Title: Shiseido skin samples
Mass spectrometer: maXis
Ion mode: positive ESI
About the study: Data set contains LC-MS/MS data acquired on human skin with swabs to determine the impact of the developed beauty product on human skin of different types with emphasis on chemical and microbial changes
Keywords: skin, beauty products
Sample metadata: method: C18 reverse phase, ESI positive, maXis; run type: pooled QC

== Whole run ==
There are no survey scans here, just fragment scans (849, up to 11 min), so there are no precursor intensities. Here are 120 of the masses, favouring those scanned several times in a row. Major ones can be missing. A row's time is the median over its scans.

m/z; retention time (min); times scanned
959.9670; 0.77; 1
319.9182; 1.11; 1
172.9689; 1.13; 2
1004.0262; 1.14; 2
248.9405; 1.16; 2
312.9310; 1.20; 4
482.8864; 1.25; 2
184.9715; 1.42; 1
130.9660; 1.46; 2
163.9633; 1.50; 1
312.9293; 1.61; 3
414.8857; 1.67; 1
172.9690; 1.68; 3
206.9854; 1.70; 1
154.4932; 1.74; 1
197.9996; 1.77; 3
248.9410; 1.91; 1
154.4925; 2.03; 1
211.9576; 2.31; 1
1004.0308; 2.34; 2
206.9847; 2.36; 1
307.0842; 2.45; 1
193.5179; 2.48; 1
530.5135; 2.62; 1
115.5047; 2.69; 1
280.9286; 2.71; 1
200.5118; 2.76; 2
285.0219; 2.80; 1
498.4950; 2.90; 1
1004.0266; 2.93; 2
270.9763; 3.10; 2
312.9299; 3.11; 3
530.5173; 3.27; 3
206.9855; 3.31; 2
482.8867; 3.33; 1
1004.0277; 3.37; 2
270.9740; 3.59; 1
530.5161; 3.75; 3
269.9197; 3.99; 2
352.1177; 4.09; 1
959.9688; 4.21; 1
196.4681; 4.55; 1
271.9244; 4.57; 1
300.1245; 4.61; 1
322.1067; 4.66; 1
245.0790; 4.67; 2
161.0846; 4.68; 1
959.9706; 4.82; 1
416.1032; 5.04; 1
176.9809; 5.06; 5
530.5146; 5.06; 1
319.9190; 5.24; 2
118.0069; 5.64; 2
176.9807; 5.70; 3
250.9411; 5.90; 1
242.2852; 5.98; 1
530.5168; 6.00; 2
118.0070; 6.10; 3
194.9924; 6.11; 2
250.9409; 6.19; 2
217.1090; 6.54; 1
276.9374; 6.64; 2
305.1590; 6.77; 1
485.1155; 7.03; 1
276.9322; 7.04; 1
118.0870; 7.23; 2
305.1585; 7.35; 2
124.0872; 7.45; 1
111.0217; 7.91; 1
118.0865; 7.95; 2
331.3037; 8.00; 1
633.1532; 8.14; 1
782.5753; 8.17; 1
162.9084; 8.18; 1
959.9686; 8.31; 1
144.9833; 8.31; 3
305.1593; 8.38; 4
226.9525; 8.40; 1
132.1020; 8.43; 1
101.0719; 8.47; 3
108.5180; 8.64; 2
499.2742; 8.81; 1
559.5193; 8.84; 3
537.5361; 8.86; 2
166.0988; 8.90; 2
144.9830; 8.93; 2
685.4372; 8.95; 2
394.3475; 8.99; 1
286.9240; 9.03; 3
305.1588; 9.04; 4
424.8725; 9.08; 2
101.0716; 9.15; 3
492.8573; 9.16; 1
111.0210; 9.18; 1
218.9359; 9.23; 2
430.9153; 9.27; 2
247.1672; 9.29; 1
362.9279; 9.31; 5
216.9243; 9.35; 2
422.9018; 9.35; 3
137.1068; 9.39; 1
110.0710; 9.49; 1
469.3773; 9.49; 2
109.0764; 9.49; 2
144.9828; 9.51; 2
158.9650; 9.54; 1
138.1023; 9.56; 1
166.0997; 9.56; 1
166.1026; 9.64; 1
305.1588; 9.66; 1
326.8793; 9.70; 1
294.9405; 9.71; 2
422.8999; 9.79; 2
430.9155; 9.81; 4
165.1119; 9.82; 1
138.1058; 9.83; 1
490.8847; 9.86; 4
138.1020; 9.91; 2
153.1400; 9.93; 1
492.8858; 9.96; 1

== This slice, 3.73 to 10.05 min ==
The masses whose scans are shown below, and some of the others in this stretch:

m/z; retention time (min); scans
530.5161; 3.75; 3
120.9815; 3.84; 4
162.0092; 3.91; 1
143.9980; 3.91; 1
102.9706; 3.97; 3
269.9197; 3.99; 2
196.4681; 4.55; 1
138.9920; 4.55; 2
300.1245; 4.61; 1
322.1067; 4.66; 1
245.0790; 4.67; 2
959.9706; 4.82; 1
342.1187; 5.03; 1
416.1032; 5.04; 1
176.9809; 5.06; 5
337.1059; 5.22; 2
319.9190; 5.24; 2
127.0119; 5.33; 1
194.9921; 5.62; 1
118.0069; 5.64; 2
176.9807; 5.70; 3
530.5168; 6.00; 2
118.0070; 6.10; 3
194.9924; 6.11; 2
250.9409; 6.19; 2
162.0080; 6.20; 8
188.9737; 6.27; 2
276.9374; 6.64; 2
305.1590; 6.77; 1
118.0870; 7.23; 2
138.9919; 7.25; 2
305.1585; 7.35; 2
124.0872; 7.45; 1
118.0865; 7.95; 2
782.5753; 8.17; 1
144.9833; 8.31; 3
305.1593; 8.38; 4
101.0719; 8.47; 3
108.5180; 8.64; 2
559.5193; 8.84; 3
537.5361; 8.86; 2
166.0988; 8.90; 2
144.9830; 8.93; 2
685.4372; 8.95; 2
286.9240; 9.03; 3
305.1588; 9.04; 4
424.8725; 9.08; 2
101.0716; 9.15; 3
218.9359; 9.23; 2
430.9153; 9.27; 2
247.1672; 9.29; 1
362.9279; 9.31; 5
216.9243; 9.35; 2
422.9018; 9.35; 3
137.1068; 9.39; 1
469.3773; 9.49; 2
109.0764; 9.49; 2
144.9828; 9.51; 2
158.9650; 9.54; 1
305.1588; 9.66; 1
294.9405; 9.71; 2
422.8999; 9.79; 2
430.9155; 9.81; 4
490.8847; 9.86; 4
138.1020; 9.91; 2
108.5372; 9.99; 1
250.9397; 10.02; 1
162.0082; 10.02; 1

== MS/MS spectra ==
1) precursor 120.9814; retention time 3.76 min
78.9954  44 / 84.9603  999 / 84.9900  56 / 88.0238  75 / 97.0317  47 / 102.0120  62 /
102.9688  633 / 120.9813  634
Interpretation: Likely inorganic or metal-containing ion. A better scan would help confirm this.

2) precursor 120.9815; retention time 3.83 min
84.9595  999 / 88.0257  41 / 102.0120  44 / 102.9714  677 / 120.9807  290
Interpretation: Reads as calcium adduct ion (CaCH5O4+). A better scan would help confirm this.

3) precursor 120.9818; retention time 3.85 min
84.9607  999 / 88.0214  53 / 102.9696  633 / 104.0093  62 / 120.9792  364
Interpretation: Reads as calcium adduct ion (CaCH5O4+). A better scan would help confirm this.

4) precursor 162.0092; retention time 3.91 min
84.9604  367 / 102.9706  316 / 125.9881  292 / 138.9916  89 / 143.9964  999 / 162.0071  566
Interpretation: Likely inorganic or metal-containing ion.

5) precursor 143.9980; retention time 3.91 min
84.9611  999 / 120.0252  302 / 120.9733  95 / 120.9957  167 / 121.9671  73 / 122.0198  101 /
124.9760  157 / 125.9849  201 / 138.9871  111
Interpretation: Likely inorganic or metal-containing ion.

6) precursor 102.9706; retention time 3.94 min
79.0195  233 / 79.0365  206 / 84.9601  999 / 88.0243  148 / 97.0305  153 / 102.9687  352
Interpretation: Likely inorganic or metal-containing ion. A better scan would help confirm this.

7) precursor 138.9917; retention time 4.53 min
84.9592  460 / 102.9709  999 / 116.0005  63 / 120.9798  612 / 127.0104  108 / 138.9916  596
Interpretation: Reads as calcium adduct ion (CaCH7O5+).

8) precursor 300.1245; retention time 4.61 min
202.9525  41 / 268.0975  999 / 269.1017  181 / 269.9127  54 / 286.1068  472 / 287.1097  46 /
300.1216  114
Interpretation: Tentative composition C17H18NO4+. A better scan would help confirm this.
Peak assignments: 268.0975 = C16H14NO3+ (loss of CH4O) | 286.1068 = C16H16NO4+ (loss of CH2) | 300.1216 = precursor
Chance of each structure for C17H17NO4 [M+H]+: 0.11 COC(=O)c1cc2cc3c4c(c2oc1=O)CCCN4CCC3 (in silico) | 0.89 something else

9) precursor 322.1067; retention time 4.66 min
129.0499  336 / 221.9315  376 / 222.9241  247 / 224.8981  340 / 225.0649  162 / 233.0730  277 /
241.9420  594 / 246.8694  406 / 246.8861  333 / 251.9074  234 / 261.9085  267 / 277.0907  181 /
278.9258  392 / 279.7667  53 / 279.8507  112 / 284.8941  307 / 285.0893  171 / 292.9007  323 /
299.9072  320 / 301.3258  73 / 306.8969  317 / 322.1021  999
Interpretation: Tentative composition C17H17NNaO4+. This ion alone may not settle the call. Much of the strong signal is not assigned to this ion.

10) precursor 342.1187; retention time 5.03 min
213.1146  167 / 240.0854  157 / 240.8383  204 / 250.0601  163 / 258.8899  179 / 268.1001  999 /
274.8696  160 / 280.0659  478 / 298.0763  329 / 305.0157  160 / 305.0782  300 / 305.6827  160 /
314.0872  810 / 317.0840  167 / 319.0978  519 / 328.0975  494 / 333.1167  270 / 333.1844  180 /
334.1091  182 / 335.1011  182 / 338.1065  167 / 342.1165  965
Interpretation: Losses from the precursor: C2H4 to 314.0872.

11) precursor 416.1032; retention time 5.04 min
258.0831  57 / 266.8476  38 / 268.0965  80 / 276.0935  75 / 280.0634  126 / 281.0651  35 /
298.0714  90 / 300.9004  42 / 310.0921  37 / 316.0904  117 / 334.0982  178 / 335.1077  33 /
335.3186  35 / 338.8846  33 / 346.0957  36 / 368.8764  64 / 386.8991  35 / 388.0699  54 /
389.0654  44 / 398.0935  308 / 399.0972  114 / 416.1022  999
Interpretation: Losses from the precursor: H2O to 398.0935, C2H4 to 388.0699.

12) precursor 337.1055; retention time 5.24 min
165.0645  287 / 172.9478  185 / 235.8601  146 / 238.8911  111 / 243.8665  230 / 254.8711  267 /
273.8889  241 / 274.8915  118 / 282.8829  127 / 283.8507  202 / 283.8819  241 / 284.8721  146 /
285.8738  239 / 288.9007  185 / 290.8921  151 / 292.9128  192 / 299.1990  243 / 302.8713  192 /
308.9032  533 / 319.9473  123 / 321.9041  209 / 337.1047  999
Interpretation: Tentative composition C18H18NaO5+. This ion alone may not settle the call. Much of the strong signal is not assigned to this ion.

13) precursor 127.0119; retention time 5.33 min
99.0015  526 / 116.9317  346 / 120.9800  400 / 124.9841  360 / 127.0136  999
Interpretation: Likely inorganic or metal-containing ion. A better scan would help confirm this.

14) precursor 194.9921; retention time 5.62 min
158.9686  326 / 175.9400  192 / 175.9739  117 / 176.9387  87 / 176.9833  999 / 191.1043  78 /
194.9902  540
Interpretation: Tentative composition C6H4NaO6+. A better scan would help confirm this.

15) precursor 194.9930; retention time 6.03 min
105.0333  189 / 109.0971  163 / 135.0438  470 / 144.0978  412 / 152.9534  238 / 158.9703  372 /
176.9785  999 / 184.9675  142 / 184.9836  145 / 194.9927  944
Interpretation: Likely inorganic or metal-containing ion. A better scan would help confirm this.

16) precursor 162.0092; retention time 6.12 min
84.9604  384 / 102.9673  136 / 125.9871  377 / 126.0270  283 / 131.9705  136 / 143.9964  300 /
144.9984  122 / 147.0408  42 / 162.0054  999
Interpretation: Likely inorganic or metal-containing ion.

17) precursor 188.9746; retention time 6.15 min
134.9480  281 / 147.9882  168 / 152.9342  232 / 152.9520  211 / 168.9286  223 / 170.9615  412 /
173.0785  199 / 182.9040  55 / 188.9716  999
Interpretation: Likely inorganic or metal-containing ion. A better scan would help confirm this.

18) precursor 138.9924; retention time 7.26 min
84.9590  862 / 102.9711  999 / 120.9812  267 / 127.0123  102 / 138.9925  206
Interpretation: Reads as calcium adduct ion (CaCH7O5+).

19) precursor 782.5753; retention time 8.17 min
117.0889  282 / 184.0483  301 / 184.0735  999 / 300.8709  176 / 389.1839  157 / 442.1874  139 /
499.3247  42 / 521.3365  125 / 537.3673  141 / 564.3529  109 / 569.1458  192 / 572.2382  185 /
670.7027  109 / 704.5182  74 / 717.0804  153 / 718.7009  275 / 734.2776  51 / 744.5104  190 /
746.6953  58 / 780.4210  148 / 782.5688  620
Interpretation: A weak lead: PC 36:4, C44H80NO8P, [M+H]+.

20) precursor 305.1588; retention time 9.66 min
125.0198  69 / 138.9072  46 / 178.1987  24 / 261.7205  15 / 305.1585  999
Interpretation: Ion formula C12H26NaO7+; adduct and structure open. This ion alone may not settle the call.

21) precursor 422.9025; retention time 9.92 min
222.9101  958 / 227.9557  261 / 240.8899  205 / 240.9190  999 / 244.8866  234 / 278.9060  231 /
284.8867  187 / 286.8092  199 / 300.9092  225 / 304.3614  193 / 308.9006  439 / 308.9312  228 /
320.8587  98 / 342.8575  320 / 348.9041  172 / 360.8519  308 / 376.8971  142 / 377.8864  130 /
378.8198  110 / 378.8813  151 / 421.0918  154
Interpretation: Losses from the precursor: CH2O2 to 376.8971, C2H2O3 to 348.9041.

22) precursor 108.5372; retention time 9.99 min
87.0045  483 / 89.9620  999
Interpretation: Likely inorganic or metal-containing ion. A better scan would help confirm this.

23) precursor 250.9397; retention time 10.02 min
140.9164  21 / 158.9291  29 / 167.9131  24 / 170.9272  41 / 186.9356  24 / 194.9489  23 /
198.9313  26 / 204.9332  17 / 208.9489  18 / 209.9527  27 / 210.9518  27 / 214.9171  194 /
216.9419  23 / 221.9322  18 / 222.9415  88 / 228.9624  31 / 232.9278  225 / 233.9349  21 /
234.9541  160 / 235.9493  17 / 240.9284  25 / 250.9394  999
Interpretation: Likely inorganic or metal-containing ion.

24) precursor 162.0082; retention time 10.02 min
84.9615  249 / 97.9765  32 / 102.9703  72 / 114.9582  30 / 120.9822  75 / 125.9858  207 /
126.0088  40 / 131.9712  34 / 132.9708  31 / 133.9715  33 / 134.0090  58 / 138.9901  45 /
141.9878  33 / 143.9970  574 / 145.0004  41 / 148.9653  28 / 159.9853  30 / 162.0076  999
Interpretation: Likely inorganic or metal-containing ion.

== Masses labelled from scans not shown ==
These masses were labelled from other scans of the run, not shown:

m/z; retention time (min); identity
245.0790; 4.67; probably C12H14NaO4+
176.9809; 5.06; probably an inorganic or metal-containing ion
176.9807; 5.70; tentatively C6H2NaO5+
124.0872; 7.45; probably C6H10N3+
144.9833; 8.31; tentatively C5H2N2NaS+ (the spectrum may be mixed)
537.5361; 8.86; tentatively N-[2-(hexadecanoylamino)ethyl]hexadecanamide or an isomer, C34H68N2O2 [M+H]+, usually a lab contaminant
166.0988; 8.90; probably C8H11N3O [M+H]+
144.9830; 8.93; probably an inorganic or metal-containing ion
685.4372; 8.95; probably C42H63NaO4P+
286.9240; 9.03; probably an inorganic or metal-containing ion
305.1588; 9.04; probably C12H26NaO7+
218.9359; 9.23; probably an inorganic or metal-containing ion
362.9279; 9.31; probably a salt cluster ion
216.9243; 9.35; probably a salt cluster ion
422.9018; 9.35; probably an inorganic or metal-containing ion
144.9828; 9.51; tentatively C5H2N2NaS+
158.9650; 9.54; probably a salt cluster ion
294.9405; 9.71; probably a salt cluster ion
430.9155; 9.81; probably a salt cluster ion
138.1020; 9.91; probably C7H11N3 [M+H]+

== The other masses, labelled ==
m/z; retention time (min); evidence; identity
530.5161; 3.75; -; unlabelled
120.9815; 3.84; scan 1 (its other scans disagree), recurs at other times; probably an inorganic or metal-containing ion (perhaps background, or a peak's tail)
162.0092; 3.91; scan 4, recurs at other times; probably an inorganic or metal-containing ion (perhaps background, or a peak's tail)
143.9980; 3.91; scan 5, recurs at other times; probably an inorganic or metal-containing ion (perhaps background, or a peak's tail)
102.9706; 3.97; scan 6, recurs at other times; probably an inorganic or metal-containing ion (perhaps background, or a peak's tail)
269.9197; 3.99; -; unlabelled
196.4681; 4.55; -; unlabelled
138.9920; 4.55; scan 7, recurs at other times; probably a calcium adduct ion (perhaps background, or a peak's tail)
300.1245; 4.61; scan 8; tentatively C17H18NO4+
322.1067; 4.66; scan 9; tentatively C17H17NNaO4+ (the spectrum may be mixed)
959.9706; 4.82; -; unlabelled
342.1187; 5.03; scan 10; unlabelled
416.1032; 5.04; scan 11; unlabelled
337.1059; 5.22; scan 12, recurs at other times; tentatively C18H18NaO5+ (the spectrum may be mixed) (perhaps background, or a peak's tail)
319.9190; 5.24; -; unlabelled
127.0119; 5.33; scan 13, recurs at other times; probably an inorganic or metal-containing ion (perhaps background, or a peak's tail)
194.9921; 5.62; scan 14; tentatively C6H4NaO6+
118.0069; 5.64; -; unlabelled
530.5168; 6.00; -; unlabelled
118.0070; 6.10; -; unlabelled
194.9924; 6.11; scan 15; probably an inorganic or metal-containing ion
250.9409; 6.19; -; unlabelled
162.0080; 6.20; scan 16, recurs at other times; probably an inorganic or metal-containing ion (perhaps background, or a peak's tail)
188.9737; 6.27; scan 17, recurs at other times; probably an inorganic or metal-containing ion (perhaps background, or a peak's tail)
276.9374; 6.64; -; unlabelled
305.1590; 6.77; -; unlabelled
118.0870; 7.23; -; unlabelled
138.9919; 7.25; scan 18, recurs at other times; probably a calcium adduct ion (perhaps background, or a peak's tail)
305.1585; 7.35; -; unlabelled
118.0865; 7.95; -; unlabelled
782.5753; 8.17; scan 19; tentatively PC 36:4, C44H80NO8P [M+H]+
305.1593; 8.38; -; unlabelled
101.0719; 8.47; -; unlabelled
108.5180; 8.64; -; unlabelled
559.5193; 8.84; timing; probably [M+Na]+ of the molecule that gives 537.5361 (tentatively N-[2-(hexadecanoylamino)ethyl]hexadecanamide or an isomer), usually a lab contaminant
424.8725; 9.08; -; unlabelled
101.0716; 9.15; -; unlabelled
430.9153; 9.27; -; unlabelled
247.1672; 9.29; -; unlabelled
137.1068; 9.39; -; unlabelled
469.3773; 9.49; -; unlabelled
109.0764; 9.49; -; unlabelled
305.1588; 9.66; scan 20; probably C12H26NaO7+
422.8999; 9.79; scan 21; unlabelled
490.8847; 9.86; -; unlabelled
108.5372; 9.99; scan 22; probably an inorganic or metal-containing ion
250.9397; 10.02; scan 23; probably an inorganic or metal-containing ion
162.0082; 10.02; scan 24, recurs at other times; probably an inorganic or metal-containing ion (perhaps background, or a peak's tail)

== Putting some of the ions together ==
- At 8.86 min, 2 masses probably come from one molecule, tentatively N-[2-(hexadecanoylamino)ethyl]hexadecanamide or an isomer (C34H68N2O2), usually a lab contaminant: 537.5361 [M+H]+ and 559.5193 [M+Na]+.